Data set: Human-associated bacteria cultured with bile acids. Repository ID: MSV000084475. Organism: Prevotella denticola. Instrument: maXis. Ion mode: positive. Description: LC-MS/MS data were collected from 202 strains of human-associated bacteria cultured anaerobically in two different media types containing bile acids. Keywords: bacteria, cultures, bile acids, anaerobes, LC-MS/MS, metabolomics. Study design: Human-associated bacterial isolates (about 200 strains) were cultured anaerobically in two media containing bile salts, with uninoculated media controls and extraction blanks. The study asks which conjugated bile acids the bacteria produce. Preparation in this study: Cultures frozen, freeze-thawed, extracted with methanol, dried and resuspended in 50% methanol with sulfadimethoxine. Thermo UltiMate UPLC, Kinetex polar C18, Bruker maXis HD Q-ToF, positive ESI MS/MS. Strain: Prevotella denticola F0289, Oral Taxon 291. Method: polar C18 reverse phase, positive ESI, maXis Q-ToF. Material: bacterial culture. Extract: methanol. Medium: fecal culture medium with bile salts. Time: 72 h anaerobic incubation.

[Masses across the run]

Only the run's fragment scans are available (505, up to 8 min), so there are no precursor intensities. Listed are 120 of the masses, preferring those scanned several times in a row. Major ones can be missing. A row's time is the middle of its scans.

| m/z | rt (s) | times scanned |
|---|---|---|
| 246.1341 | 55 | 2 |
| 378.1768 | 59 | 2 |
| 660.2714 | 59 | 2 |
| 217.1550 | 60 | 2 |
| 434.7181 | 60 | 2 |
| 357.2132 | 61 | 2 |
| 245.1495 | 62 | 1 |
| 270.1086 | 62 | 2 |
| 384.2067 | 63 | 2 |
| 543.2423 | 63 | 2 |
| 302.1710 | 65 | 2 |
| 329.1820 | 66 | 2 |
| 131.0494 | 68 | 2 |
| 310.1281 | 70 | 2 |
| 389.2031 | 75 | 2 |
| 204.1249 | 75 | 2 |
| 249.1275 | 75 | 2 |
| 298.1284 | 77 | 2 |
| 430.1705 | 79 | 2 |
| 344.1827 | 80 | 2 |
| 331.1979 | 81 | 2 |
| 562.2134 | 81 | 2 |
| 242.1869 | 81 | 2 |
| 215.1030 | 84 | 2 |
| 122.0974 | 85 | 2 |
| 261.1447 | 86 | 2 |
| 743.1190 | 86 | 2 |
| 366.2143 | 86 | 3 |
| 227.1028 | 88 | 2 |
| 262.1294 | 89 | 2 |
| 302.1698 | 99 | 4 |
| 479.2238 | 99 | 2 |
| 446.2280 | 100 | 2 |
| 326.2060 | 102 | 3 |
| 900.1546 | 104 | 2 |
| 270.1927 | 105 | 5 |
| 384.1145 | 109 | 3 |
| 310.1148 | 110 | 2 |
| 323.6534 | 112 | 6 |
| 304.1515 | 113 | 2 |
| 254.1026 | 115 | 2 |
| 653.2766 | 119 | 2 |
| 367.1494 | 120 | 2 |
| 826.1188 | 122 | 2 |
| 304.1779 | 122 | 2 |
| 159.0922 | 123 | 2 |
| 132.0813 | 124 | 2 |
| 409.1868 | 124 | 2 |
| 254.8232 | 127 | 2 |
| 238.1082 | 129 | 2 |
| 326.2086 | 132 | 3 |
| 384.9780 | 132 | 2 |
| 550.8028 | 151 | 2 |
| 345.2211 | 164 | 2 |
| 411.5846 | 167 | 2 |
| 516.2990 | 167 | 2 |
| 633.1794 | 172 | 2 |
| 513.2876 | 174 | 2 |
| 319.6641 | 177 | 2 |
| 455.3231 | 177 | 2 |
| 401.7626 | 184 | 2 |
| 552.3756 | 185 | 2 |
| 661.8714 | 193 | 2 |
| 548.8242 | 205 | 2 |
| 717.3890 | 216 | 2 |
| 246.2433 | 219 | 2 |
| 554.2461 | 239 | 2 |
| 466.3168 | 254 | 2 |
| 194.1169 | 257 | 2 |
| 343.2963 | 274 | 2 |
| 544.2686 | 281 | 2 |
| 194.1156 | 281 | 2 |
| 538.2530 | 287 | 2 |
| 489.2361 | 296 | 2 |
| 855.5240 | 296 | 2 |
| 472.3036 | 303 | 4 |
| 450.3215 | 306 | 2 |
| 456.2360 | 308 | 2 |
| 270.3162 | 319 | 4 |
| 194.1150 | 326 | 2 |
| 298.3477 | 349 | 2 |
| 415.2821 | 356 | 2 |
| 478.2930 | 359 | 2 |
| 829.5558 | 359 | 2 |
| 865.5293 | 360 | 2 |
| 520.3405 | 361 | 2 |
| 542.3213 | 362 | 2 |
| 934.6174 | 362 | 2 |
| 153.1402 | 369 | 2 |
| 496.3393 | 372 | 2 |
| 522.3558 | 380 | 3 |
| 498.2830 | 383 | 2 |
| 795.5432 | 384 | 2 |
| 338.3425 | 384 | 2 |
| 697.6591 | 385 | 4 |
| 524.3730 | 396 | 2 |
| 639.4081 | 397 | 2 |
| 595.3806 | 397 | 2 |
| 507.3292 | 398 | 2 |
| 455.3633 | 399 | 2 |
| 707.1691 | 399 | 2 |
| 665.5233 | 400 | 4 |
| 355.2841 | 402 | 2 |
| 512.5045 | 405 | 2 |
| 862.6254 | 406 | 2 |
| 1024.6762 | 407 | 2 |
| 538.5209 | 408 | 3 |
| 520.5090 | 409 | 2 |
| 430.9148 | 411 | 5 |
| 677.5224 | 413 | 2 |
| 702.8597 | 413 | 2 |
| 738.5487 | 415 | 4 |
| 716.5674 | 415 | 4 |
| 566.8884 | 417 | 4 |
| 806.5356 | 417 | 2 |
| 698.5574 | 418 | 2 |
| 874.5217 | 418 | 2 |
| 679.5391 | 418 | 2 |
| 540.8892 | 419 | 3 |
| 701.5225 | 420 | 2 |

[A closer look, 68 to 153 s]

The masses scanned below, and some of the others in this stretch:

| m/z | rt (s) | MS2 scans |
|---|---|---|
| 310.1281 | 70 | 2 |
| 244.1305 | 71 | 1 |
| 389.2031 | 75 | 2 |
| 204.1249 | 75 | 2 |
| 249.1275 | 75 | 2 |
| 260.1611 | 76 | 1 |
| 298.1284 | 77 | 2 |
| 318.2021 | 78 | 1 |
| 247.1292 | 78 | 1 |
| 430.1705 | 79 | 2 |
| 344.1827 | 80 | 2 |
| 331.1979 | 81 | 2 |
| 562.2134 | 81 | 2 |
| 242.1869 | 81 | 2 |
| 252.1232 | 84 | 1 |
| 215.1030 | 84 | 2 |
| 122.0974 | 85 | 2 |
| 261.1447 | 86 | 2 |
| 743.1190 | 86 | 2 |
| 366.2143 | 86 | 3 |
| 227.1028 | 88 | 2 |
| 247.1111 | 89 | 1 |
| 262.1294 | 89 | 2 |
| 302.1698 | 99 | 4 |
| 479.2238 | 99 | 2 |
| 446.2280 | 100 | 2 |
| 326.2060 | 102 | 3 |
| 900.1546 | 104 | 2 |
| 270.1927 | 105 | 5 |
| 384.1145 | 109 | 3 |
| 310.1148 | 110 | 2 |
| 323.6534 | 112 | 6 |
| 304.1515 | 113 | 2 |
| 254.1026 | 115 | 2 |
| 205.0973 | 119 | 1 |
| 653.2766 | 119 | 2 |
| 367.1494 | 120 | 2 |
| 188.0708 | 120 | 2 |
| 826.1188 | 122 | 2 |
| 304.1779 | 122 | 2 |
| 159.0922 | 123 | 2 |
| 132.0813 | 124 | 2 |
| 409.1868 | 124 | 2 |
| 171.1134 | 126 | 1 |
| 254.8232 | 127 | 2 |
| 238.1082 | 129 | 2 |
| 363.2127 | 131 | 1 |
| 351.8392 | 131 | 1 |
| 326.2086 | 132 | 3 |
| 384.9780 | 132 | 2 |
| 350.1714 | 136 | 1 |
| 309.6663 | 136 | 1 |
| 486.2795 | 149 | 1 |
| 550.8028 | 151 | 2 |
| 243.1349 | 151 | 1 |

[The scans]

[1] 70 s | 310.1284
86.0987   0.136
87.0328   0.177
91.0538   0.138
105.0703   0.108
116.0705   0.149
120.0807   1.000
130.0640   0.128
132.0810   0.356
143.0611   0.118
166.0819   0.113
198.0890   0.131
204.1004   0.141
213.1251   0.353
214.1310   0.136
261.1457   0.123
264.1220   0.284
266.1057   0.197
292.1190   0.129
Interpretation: The ion is C15H20NO6+. (p = 0.94).
Assigned peaks: 292.1190 C15H18NO5+ loss of H2O; 198.0890 C10H14O4+•; 132.0810 C9H10N+; 120.0807 C8H10N+; 116.0705 C5H10NO2+; 105.0703 C8H9+; 91.0538 C7H7+

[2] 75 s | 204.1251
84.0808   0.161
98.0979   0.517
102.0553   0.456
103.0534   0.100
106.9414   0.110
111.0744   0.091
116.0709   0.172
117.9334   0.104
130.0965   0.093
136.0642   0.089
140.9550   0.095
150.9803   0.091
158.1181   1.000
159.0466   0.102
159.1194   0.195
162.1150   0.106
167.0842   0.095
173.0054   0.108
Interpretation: Mass differences fit C2H2O to 162.1150. By mass alone: 158.1181 C8H16NO2+, 116.0709 C5H10NO2+, 102.0553 C4H8NO2+, 84.0808 C5H10N+. Formula: undetermined. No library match.

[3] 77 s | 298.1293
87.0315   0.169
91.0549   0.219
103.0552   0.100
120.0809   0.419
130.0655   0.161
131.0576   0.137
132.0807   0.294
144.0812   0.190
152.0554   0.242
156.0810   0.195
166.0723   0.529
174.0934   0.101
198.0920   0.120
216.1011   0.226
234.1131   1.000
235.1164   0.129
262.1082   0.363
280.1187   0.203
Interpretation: Likely formula C14H19NO6 ([M+H]+, ion C14H20NO6+). (p = 0.96). Likely class: Carboxylic acids and derivatives.
Ranked candidates for C14H19NO6 [M+H]+: O=C(O)C(Cc1ccccc1)NCC1(O)OCC(O)C1O: 0.28; O=CC(NC(Cc1ccccc1)C(=O)O)C(O)C(O)CO (in silico): 0.05; O=C(O)C(Cc1ccccc1)N=CC(O)C(O)C(O)CO (in silico): 0.03; not listed: 0.64
Assigned peaks: 280.1187 C14H18NO5+ loss of H2O; 262.1082 C14H16NO4+ loss of 2 H2O; 234.1131 C13H16NO3+ loss of CH2O2 + H2O; 198.0920 C13H12NO+; 166.0723 C5H12NO5+; 156.0810 C11H10N+; 152.0554 C4H10NO5+; 144.0812 C10H10N+; 132.0807 C9H10N+; 130.0655 C9H8N+; 120.0809 C8H10N+; 103.0552 C8H7+; 91.0549 C7H7+

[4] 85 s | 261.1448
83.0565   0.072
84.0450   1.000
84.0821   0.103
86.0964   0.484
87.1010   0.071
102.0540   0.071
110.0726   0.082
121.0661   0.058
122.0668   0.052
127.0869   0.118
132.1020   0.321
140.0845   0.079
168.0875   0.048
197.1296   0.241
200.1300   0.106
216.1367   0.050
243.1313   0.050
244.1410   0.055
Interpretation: Likely formula C11H20N2O5 ([M+H]+, ion C11H21N2O5+). (p = 0.93). Likely class: Carboxylic acids and derivatives.
Ranked candidates for C11H20N2O5 [M+H]+: Glu-Leu, CC(C)CC(NC(=O)C(N)CCC(=O)O)C(=O)O: 0.50; glutamylisoleucine, CCC(C)C(NC(=O)C(N)CCC(=O)O)C(=O)O: 0.04; not listed: 0.46
Assigned peaks: 197.1296 C10H17N2O2+ loss of CH2O2 + H2O; 168.0875 C5H14NO5+ loss of C6H7N; 132.1020 C6H14NO2+; 127.0869 C6H11N2O+; 86.0964 C5H12N+; 84.0450 C4H6NO+

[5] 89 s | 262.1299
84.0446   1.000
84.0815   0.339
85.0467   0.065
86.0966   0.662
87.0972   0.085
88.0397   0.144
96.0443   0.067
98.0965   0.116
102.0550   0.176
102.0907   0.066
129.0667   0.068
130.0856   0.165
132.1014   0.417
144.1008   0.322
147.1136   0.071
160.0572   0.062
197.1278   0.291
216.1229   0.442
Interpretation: Likely formula C11H19NO6 ([M+H]+, ion C11H20NO6+). (p = 0.95). Likely class: Carboxylic acids and derivatives.
Assigned peaks: 216.1229 C10H18NO4+ loss of CH2O2; 132.1014 C6H14NO2+; 130.0856 C6H12NO2+; 102.0907 C5H12NO+; 102.0550 C4H8NO2+; 98.0965 C6H12N+; 96.0443 C5H6NO+; 88.0397 C3H6NO2+; 86.0966 C5H12N+; 84.0815 C5H10N+; 84.0446 C4H6NO+

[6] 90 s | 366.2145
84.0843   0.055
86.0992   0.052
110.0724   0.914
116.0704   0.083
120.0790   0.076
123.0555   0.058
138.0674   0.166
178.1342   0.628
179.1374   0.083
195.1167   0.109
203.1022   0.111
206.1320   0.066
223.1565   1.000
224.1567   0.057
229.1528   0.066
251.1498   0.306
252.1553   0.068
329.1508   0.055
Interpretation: Likely formula C17H27N5O4 ([M+H]+, ion C17H28N5O4+). (p = 0.97). Likely class: Carboxylic acids and derivatives.
Ranked candidates for C17H27N5O4 [M+H]+: CC(C)CC(NC(=O)C(N)Cc1cnc[nH]1)C(=O)N1CCCC1C(=O)O: 0.44; CCC(C)C(NC(=O)C(N)Cc1cnc[nH]1)C(=O)N1CCCC1C(=O)O: 0.16; not listed: 0.40
Assigned peaks: 223.1565 C11H19N4O+; 178.1342 C10H16N3+; 138.0674 C6H8N3O+; 123.0555 C6H7N2O+; 116.0704 C5H10NO2+; 110.0724 C5H8N3+

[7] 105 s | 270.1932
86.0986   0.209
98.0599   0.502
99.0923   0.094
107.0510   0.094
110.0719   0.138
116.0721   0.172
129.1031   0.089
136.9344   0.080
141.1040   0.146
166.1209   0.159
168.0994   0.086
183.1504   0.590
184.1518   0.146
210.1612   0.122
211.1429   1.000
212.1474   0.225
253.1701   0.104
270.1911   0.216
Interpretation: Likely formula C12H23N5O2 ([M+H]+, ion C12H24N5O2+). (p = 0.93). Likely class: Carboxylic acids and derivatives.
Ranked candidates for C12H23N5O2 [M+H]+: cyclo(L-Leu-Arg), CC(C)CC1NC(=O)C(CCCNC(=N)N)NC1=O: 0.49; CCC(C)C1NC(=O)C(CCCNC(=N)N)NC1=O (in silico): 0.08; not listed: 0.43
Assigned peaks: 270.1911 C12H24N5O2+ (precursor); 211.1429 C9H17N5O+•; 210.1612 C11H20N3O+ loss of CH4N2O; 183.1504 C10H19N2O+ loss of C2H5N3O; 166.1209 C8H14N4+•; 129.1031 C6H13N2O+; 110.0719 C5H8N3+; 99.0923 C5H11N2+; 98.0599 C5H8NO+

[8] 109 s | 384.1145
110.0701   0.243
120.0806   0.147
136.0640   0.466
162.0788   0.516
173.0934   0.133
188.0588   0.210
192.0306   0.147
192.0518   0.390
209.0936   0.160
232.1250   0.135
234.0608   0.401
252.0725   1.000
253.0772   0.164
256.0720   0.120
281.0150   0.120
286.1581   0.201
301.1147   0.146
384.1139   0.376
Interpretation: C14H17N5O8, seen as [M+H]+; assigned to S-N6-succinyladenosine, O=C(O)CC(Nc1ncnc2c1ncn2C1OC(CO)C(O)C1O)C(=O)O. (p = 0.94).
Ranked candidates for C14H17N5O8 [M+H]+: S-N6-succinyladenosine, O=C(O)CC(Nc1ncnc2c1ncn2C1OC(CO)C(O)C1O)C(=O)O: 0.94; not listed: 0.06
Assigned peaks: 384.1139 C14H18N5O8+ (precursor); 301.1147 C11H17N4O6+ loss of C3HNO2; 281.0150 C9H5N4O7+; 256.0720 C13H10N3O3+; 234.0608 C8H12NO7+; 209.0936 C10H13N2O3+; 188.0588 C10H8N2O2+•; 173.0934 C7H13N2O3+; 136.0640 C7H8N2O+•; 120.0806 C8H10N+

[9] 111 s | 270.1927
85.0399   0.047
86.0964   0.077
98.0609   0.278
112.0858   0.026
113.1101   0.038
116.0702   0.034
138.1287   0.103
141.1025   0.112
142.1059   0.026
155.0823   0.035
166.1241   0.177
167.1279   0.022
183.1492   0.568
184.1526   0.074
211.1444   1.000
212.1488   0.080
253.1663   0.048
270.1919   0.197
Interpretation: Likely formula C12H23N5O2 ([M+H]+, ion C12H24N5O2+). (p = 0.97). Likely class: Carboxylic acids and derivatives.
Ranked candidates for C12H23N5O2 [M+H]+: cyclo(L-Leu-Arg), CC(C)CC1NC(=O)C(CCCNC(=N)N)NC1=O: 0.44; CCC(C)C1NC(=O)C(CCCNC(=N)N)NC1=O (in silico): 0.07; not listed: 0.49
Assigned peaks: 270.1919 C12H24N5O2+ (precursor); 253.1663 C12H21N4O2+ loss of NH3; 211.1444 C11H19N2O2+ loss of CH5N3; 183.1492 C10H19N2O+ loss of C2H5N3O; 141.1025 C7H13N2O+; 138.1287 C9H16N+; 98.0609 C5H8NO+; 86.0964 C5H12N+; 85.0399 C3H5N2O+

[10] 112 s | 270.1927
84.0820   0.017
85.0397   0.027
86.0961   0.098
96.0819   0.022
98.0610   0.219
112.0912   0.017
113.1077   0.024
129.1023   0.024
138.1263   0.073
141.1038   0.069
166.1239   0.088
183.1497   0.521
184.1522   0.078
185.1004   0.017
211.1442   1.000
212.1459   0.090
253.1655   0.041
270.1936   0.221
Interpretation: Likely formula C12H23N5O2 ([M+H]+, ion C12H24N5O2+). (p = 0.97). Likely class: Carboxylic acids and derivatives.
Ranked candidates for C12H23N5O2 [M+H]+: cyclo(L-Leu-Arg), CC(C)CC1NC(=O)C(CCCNC(=N)N)NC1=O: 0.44; CCC(C)C1NC(=O)C(CCCNC(=N)N)NC1=O (in silico): 0.07; not listed: 0.49
Assigned peaks: 270.1936 C12H24N5O2+ (precursor); 211.1442 C11H19N2O2+ loss of CH5N3; 183.1497 C10H19N2O+ loss of C2H5N3O; 166.1239 C10H16NO+; 98.0610 C5H8NO+; 86.0961 C5H12N+

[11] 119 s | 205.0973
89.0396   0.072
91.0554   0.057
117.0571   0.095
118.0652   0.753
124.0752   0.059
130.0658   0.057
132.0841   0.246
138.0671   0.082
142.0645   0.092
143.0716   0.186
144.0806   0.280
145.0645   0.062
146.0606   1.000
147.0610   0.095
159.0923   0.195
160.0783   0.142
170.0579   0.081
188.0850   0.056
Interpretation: [M+H]+ of C11H12N2O2; best candidate, uncertain: Tryptophan, NC(Cc1c[nH]c2ccccc12)C(=O)O. (p = 0.69). Likely class: Indoles and derivatives.
Ranked candidates for C11H12N2O2 [M+H]+: Tryptophan, NC(Cc1c[nH]c2ccccc12)C(=O)O: 0.69; not listed: 0.31
Assigned peaks: 159.0923 C10H11N2+ loss of CH2O2; 146.0606 C9H8NO+ loss of C2H5NO; 145.0645 C10H9O+ loss of CH4N2O; 144.0806 C10H10N+ loss of CH3NO2; 142.0645 C10H8N+ loss of CH5NO2; 130.0658 C9H8N+ loss of C2H5NO2; 124.0752 C7H10NO+ loss of C4H3NO; 118.0652 C8H8N+ loss of C3H5NO2; 91.0554 C7H7+; 89.0396 C7H5+

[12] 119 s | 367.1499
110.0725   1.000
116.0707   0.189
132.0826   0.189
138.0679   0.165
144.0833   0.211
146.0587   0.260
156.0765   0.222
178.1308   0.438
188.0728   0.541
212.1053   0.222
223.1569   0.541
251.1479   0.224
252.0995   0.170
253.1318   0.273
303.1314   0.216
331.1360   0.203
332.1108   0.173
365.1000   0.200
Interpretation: The ion is C17H23N2O7+. This scan alone may not settle the call.

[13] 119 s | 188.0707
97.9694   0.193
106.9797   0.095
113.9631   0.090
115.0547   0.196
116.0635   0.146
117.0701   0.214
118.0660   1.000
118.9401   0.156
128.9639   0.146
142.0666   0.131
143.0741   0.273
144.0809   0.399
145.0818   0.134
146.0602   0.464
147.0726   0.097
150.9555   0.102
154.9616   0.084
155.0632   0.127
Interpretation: The ion is C11H10NO2+. Possibly formed in the source. (p = 1.00).
Assigned peaks: 146.0602 C9H8NO+ loss of C2H2O; 144.0809 C10H10N+ loss of CO2; 143.0741 C10H9N+•; 118.0660 C8H8N+ loss of C3H2O2; 117.0701 C9H9+ loss of C2HNO2; 115.0547 C9H7+ loss of C2H3NO2

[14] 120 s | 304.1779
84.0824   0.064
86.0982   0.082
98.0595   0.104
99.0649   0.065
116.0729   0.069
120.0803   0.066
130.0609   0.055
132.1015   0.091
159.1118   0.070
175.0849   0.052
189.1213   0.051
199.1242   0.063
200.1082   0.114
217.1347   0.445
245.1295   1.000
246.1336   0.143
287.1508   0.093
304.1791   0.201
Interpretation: [M+H]+ of C15H21N5O2; probably N=C(N)NCCCC1NC(=O)C(Cc2ccccc2)NC1=O or a near isomer. (p = 0.71). Likely class: Carboxylic acids and derivatives.
Assigned peaks: 304.1791 C15H22N5O2+ (precursor); 287.1508 C15H19N4O2+ loss of NH3; 245.1295 C14H17N2O2+ loss of CH5N3; 217.1347 C13H17N2O+ loss of C2H5N3O; 200.1082 C13H14NO+; 199.1242 C13H15N2+; 132.1015 C6H14NO2+; 130.0609 C4H8N3O2+; 120.0803 C8H10N+; 98.0595 C5H8NO+

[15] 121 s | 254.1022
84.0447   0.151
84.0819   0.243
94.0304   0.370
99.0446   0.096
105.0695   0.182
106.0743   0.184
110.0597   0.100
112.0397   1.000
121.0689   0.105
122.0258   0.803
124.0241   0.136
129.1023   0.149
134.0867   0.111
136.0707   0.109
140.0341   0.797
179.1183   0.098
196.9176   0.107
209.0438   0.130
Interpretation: Likely formula C12H15NO5 ([M+H]+, ion C12H16NO5+). (p = 0.80).
Assigned peaks: 140.0341 C6H6NO3+; 124.0241 C2H6NO5+; 112.0397 C5H6NO2+; 110.0597 C6H8NO+; 105.0695 C8H9+; 99.0446 C5H7O2+; 84.0819 C5H10N+; 84.0447 C4H6NO+

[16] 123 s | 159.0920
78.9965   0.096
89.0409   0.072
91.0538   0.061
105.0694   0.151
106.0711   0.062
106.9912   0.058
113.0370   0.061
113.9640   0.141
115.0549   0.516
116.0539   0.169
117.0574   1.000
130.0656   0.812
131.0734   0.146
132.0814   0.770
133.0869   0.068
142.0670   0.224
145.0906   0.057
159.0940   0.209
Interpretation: Likely formula C10H10N2 ([M+H]+, ion C10H11N2+). (p = 0.93). Likely class: Indoles and derivatives.
Ranked candidates for C10H10N2 [M+H]+: 1,2,3,4-tetrahydropyrrolo[2,3-b]indole, c1ccc2c3c([nH]c2c1)NCC3: 0.39; 3-(aziridin-2-yl)-1H-indole, c1ccc2c(C3CN3)c[nH]c2c1: 0.10; 2-(1H-indol-3-yl)ethanimine, N=CCc1c[nH]c2ccccc12: 0.06; not listed: 0.45
Assigned peaks: 132.0814 C9H10N+ loss of HCN; 131.0734 C9H9N+•; 130.0656 C9H8N+ loss of CH3N; 117.0574 C8H7N+•; 115.0549 C9H7+ loss of CH4N2; 105.0694 C8H9+ loss of C2H2N2; 91.0538 C7H7+ loss of C3H4N2

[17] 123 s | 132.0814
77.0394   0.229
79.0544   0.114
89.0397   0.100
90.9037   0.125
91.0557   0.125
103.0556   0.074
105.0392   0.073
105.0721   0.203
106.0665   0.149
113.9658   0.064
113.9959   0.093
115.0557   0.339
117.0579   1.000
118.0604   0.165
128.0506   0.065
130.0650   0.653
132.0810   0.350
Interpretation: Mass differences fit NH3 to 115.0557. By mass alone: 130.0650 C9H8N+, 79.0544 C6H7+. Formula: undetermined. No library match.

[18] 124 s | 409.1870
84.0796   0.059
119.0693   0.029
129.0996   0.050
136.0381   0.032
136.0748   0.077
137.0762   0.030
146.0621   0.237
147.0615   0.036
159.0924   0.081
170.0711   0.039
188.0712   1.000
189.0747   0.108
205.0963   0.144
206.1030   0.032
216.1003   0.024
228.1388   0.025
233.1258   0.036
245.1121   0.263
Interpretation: Elutes with scan 11, and the two masses fit one molecule, C11H12N2O2, as [M+H]+ there and [2M+H]+ here. That would make the ion C22H25N4O4+.
Assigned peaks: 188.0712 C11H10NO2+; 159.0924 C10H11N2+

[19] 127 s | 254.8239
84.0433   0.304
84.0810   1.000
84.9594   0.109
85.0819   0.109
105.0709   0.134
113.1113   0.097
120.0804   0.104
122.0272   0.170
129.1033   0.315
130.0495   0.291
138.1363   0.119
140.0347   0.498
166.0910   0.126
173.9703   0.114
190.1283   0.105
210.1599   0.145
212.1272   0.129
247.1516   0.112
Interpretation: Formula: undetermined. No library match.

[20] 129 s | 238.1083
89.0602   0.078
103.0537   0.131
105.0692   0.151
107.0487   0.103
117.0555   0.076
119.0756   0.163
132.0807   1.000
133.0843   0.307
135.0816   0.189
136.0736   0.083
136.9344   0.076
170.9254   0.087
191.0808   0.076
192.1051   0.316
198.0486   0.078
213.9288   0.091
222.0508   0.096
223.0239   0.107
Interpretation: Likely formula C12H15NO4 ([M+H]+, ion C12H16NO4+). (p = 0.88). Likely class: Carboxylic acids and derivatives. This scan alone may not settle the call.
Ranked candidates for C12H15NO4 [M+H]+: 2-[(2-methoxyacetyl)amino]-3-phenylpropanoic acid, COCC(=O)NC(Cc1ccccc1)C(=O)O: 0.27; N-lactoyl-phenylalanine, CC(O)C(=O)NC(Cc1ccccc1)C(=O)O: 0.04; not listed: 0.69
Assigned peaks: 135.0816 C9H11O+; 132.0807 C9H10N+; 117.0555 C5H9O3+; 107.0487 C7H7O+; 105.0692 C8H9+; 103.0537 C8H7+; 89.0602 C4H9O2+

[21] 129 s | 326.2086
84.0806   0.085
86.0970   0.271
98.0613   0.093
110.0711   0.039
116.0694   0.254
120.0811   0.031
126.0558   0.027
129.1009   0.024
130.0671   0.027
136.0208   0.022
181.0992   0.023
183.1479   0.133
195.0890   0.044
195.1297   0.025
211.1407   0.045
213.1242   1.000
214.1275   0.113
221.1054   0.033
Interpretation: [M+H]+ of C16H27N3O4; a weak lead is Ile-Pro-Pro, CCC(C)C(N)C(=O)N1CCCC1C(=O)N1CCCC1C(=O)O or something close to it. (p = 0.51). Likely class: Polypeptides.
Assigned peaks: 213.1242 C10H17N2O3+; 98.0613 C5H8NO+; 86.0970 C5H12N+; 84.0806 C5H10N+

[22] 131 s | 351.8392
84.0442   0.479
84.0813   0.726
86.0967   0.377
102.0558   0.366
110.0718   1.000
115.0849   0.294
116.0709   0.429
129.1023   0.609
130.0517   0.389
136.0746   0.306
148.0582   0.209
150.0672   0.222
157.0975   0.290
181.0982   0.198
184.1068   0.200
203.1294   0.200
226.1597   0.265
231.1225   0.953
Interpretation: By mass alone: 129.1023 C6H13N2O+, 116.0709 C5H10NO2+, 110.0718 C5H8N3+, 86.0967 C5H12N+, 84.0813 C5H10N+, 84.0442 C4H6NO+. Formula: undetermined. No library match.

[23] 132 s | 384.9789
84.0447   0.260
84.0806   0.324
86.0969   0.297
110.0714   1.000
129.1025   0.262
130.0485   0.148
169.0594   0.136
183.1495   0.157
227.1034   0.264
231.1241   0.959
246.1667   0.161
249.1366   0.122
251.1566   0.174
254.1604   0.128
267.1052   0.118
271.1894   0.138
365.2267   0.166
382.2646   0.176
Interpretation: By mass alone: 129.1025 C6H13N2O+, 110.0714 C5H8N3+, 86.0969 C5H12N+, 84.0806 C5H10N+, 84.0447 C4H6NO+. Formula: undetermined. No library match.

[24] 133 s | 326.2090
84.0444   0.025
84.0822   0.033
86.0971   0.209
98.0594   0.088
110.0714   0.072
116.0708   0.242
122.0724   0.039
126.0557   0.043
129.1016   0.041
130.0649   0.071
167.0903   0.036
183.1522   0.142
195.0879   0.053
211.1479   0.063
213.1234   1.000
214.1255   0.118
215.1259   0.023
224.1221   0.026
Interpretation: [M+H]+ of C16H27N3O4; a weak lead is Ile-Pro-Pro, CCC(C)C(N)C(=O)N1CCCC1C(=O)N1CCCC1C(=O)O or something close to it. (p = 0.51). Likely class: Polypeptides.
Ranked candidates for C16H27N3O4 [M+H]+: Ile-Pro-Pro, CCC(C)C(N)C(=O)N1CCCC1C(=O)N1CCCC1C(=O)O: 0.34; Leu-Pro-Pro, CC(C)CC(N)C(=O)N1CCCC1C(=O)N1CCCC1C(=O)O: 0.30; not listed: 0.36
Assigned peaks: 213.1234 C10H17N2O3+; 130.0649 C9H8N+; 129.1016 C6H13N2O+; 126.0557 C6H8NO2+; 116.0708 C5H10NO2+; 110.0714 C5H8N3+; 98.0594 C5H8NO+; 86.0971 C5H12N+

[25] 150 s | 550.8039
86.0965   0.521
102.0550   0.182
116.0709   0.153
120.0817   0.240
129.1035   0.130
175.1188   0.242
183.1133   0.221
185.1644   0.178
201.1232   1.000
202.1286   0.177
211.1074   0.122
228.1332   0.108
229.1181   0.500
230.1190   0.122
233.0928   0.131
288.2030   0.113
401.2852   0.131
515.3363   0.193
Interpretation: By mass alone: 116.0709 C5H10NO2+, 102.0550 C4H8NO2+, 86.0965 C5H12N+. Formula: undetermined. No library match.

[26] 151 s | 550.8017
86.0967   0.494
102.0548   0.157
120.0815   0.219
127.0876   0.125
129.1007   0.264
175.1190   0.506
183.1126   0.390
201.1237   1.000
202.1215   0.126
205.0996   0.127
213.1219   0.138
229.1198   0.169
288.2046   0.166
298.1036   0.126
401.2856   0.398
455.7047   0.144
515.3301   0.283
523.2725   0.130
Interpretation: By mass alone: 120.0815 C8H10N+, 102.0548 C4H8NO2+, 86.0967 C5H12N+. Formula: undetermined. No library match.

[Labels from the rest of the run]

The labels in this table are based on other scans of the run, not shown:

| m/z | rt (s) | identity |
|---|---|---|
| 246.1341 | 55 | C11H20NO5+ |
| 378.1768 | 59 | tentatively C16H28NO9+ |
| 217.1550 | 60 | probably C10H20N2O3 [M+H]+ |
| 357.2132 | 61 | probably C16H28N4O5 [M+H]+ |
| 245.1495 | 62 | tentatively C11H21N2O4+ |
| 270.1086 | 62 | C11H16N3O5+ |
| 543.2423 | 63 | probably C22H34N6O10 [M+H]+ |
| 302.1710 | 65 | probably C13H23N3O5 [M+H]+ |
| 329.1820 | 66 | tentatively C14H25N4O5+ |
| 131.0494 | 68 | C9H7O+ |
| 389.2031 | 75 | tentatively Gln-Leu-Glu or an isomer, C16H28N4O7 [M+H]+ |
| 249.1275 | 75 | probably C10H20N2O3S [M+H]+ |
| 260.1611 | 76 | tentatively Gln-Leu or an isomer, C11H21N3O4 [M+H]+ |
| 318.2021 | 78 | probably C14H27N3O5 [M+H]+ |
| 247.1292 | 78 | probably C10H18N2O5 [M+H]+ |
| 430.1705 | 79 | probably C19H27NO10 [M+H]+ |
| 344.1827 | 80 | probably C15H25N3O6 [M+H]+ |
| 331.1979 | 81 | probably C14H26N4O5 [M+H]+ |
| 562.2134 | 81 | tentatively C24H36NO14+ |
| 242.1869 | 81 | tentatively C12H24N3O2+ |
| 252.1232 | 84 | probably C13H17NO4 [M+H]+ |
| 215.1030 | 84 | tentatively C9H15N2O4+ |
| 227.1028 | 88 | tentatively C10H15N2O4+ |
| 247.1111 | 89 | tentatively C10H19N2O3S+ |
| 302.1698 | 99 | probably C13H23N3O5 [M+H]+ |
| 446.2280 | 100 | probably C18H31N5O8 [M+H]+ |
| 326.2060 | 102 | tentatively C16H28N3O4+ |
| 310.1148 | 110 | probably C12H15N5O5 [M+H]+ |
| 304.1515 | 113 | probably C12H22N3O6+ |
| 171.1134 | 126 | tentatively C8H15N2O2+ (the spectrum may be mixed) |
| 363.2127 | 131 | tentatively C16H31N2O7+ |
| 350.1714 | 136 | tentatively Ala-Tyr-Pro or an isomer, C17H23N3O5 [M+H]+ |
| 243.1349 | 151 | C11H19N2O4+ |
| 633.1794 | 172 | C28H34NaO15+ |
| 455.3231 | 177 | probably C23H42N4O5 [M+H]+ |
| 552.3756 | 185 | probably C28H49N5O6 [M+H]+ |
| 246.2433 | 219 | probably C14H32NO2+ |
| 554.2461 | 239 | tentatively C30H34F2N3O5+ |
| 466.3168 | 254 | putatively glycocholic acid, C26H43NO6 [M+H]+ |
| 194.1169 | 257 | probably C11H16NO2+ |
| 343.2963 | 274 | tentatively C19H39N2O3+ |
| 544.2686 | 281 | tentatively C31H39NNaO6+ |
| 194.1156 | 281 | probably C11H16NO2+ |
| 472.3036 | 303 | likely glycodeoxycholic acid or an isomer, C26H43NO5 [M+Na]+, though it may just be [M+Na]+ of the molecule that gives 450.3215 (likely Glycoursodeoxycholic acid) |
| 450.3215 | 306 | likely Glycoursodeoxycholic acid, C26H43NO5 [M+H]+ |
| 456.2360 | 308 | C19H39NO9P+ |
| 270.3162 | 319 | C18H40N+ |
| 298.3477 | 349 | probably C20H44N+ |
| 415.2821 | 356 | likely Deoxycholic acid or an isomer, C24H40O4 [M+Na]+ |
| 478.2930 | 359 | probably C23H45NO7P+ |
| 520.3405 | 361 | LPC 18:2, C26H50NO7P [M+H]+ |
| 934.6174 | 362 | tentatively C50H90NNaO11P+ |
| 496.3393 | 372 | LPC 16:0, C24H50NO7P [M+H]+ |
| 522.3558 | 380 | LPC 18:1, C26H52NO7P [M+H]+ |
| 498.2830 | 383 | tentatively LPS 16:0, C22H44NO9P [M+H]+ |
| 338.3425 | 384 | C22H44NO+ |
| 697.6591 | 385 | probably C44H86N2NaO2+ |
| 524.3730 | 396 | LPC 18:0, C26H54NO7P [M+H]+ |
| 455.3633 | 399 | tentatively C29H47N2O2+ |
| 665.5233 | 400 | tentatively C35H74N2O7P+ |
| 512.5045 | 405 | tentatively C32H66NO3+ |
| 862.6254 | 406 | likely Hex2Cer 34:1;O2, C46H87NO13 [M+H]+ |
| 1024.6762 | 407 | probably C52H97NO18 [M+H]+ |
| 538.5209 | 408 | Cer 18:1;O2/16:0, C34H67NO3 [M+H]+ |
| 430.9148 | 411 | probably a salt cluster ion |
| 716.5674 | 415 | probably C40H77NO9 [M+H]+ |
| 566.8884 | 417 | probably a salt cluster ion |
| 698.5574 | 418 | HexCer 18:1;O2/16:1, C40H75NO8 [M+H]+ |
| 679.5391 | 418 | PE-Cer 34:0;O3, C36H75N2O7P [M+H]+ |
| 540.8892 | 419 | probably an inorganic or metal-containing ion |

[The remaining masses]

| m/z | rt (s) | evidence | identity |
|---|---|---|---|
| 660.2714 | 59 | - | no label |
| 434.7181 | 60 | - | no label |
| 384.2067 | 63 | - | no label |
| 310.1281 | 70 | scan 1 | C15H20NO6+ |
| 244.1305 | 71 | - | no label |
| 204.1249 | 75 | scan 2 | no label |
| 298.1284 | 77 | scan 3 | probably C14H19NO6 [M+H]+ |
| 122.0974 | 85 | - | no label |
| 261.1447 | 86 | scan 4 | probably C11H20N2O5 [M+H]+ |
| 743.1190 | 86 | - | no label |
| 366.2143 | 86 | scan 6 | probably C17H27N5O4 [M+H]+ |
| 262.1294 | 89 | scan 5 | probably C11H19NO6 [M+H]+ |
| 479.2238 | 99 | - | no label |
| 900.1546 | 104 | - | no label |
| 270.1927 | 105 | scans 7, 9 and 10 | probably C12H23N5O2 [M+H]+ |
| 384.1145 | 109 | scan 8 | S-N6-succinyladenosine, C14H17N5O8 [M+H]+ |
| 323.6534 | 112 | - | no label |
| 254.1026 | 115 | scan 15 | probably C12H15NO5 [M+H]+ |
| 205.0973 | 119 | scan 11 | tentatively Tryptophan, C11H12N2O2 [M+H]+ |
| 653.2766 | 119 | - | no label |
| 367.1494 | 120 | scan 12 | probably C17H23N2O7+ |
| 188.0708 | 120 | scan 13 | C11H10NO2+ |
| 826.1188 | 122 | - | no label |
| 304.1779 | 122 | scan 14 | likely N=C(N)NCCCC1NC(=O)C(Cc2ccccc2)NC1=O or an isomer, C15H21N5O2 [M+H]+ |
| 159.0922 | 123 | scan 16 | probably C10H10N2 [M+H]+ |
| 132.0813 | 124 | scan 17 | no label |
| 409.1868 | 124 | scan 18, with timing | probably [2M+H]+ of the molecule that gives 205.0973 (tentatively Tryptophan) |
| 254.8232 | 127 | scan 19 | no label |
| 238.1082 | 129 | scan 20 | probably C12H15NO4 [M+H]+ |
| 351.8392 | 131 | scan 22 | no label |
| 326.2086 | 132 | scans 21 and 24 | tentatively Ile-Pro-Pro or an isomer, C16H27N3O4 [M+H]+ |
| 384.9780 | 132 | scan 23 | no label |
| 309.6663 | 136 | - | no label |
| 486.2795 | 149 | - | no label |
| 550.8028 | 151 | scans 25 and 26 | no label |
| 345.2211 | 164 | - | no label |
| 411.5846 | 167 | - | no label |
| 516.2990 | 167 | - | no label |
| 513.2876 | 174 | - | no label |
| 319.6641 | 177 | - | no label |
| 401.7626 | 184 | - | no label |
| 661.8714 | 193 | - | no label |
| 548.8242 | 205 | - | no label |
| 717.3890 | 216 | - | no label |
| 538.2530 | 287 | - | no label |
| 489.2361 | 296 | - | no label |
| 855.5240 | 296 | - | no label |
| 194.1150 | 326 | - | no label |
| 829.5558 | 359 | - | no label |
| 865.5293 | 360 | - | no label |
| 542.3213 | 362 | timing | probably [M+Na]+ of the molecule that gives 520.3405 (LPC 18:2) |
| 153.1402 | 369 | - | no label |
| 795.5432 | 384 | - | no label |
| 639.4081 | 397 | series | likely a PEG-type polymer or detergent, one of a series with steps of C2H4O |
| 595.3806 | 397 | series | likely a PEG-type polymer or detergent, one of a series with steps of C2H4O |
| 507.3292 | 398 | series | likely a PEG-type polymer or detergent, one of a series with steps of C2H4O |
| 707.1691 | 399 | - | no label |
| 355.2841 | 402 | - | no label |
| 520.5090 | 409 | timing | probably [M+H-H2O]+ of the molecule that gives 538.5209 (Cer 18:1;O2/16:0) |
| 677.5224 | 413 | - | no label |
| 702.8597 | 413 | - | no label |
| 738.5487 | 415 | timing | probably [M+Na]+ of the molecule that gives 716.5674 (C40H77NO9) |
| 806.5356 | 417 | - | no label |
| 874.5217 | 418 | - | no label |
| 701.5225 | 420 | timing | probably [M+Na]+ of the molecule that gives 679.5391 (PE-Cer 34:0;O3) |

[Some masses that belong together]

- At 119 s, 2 masses probably come from one molecule, tentatively Tryptophan (C11H12N2O2): 205.0973 [M+H]+ and 409.1868 [2M+H]+.
- At 361 s, 2 masses probably come from one molecule, LPC 18:2 (C26H50NO7P): 520.3405 [M+H]+ and 542.3213 [M+Na]+.
- At 408 s, 2 masses probably come from one molecule, Cer 18:1;O2/16:0 (C34H67NO3): 538.5209 [M+H]+ and 520.5090 [M+H-H2O]+.
- At 415 s, 2 masses probably come from one molecule, C40H77NO9: 716.5674 [M+H]+ and 738.5487 [M+Na]+.
- At 418 s, 2 masses probably come from one molecule, PE-Cer 34:0;O3 (C36H75N2O7P): 679.5391 [M+H]+ and 701.5225 [M+Na]+.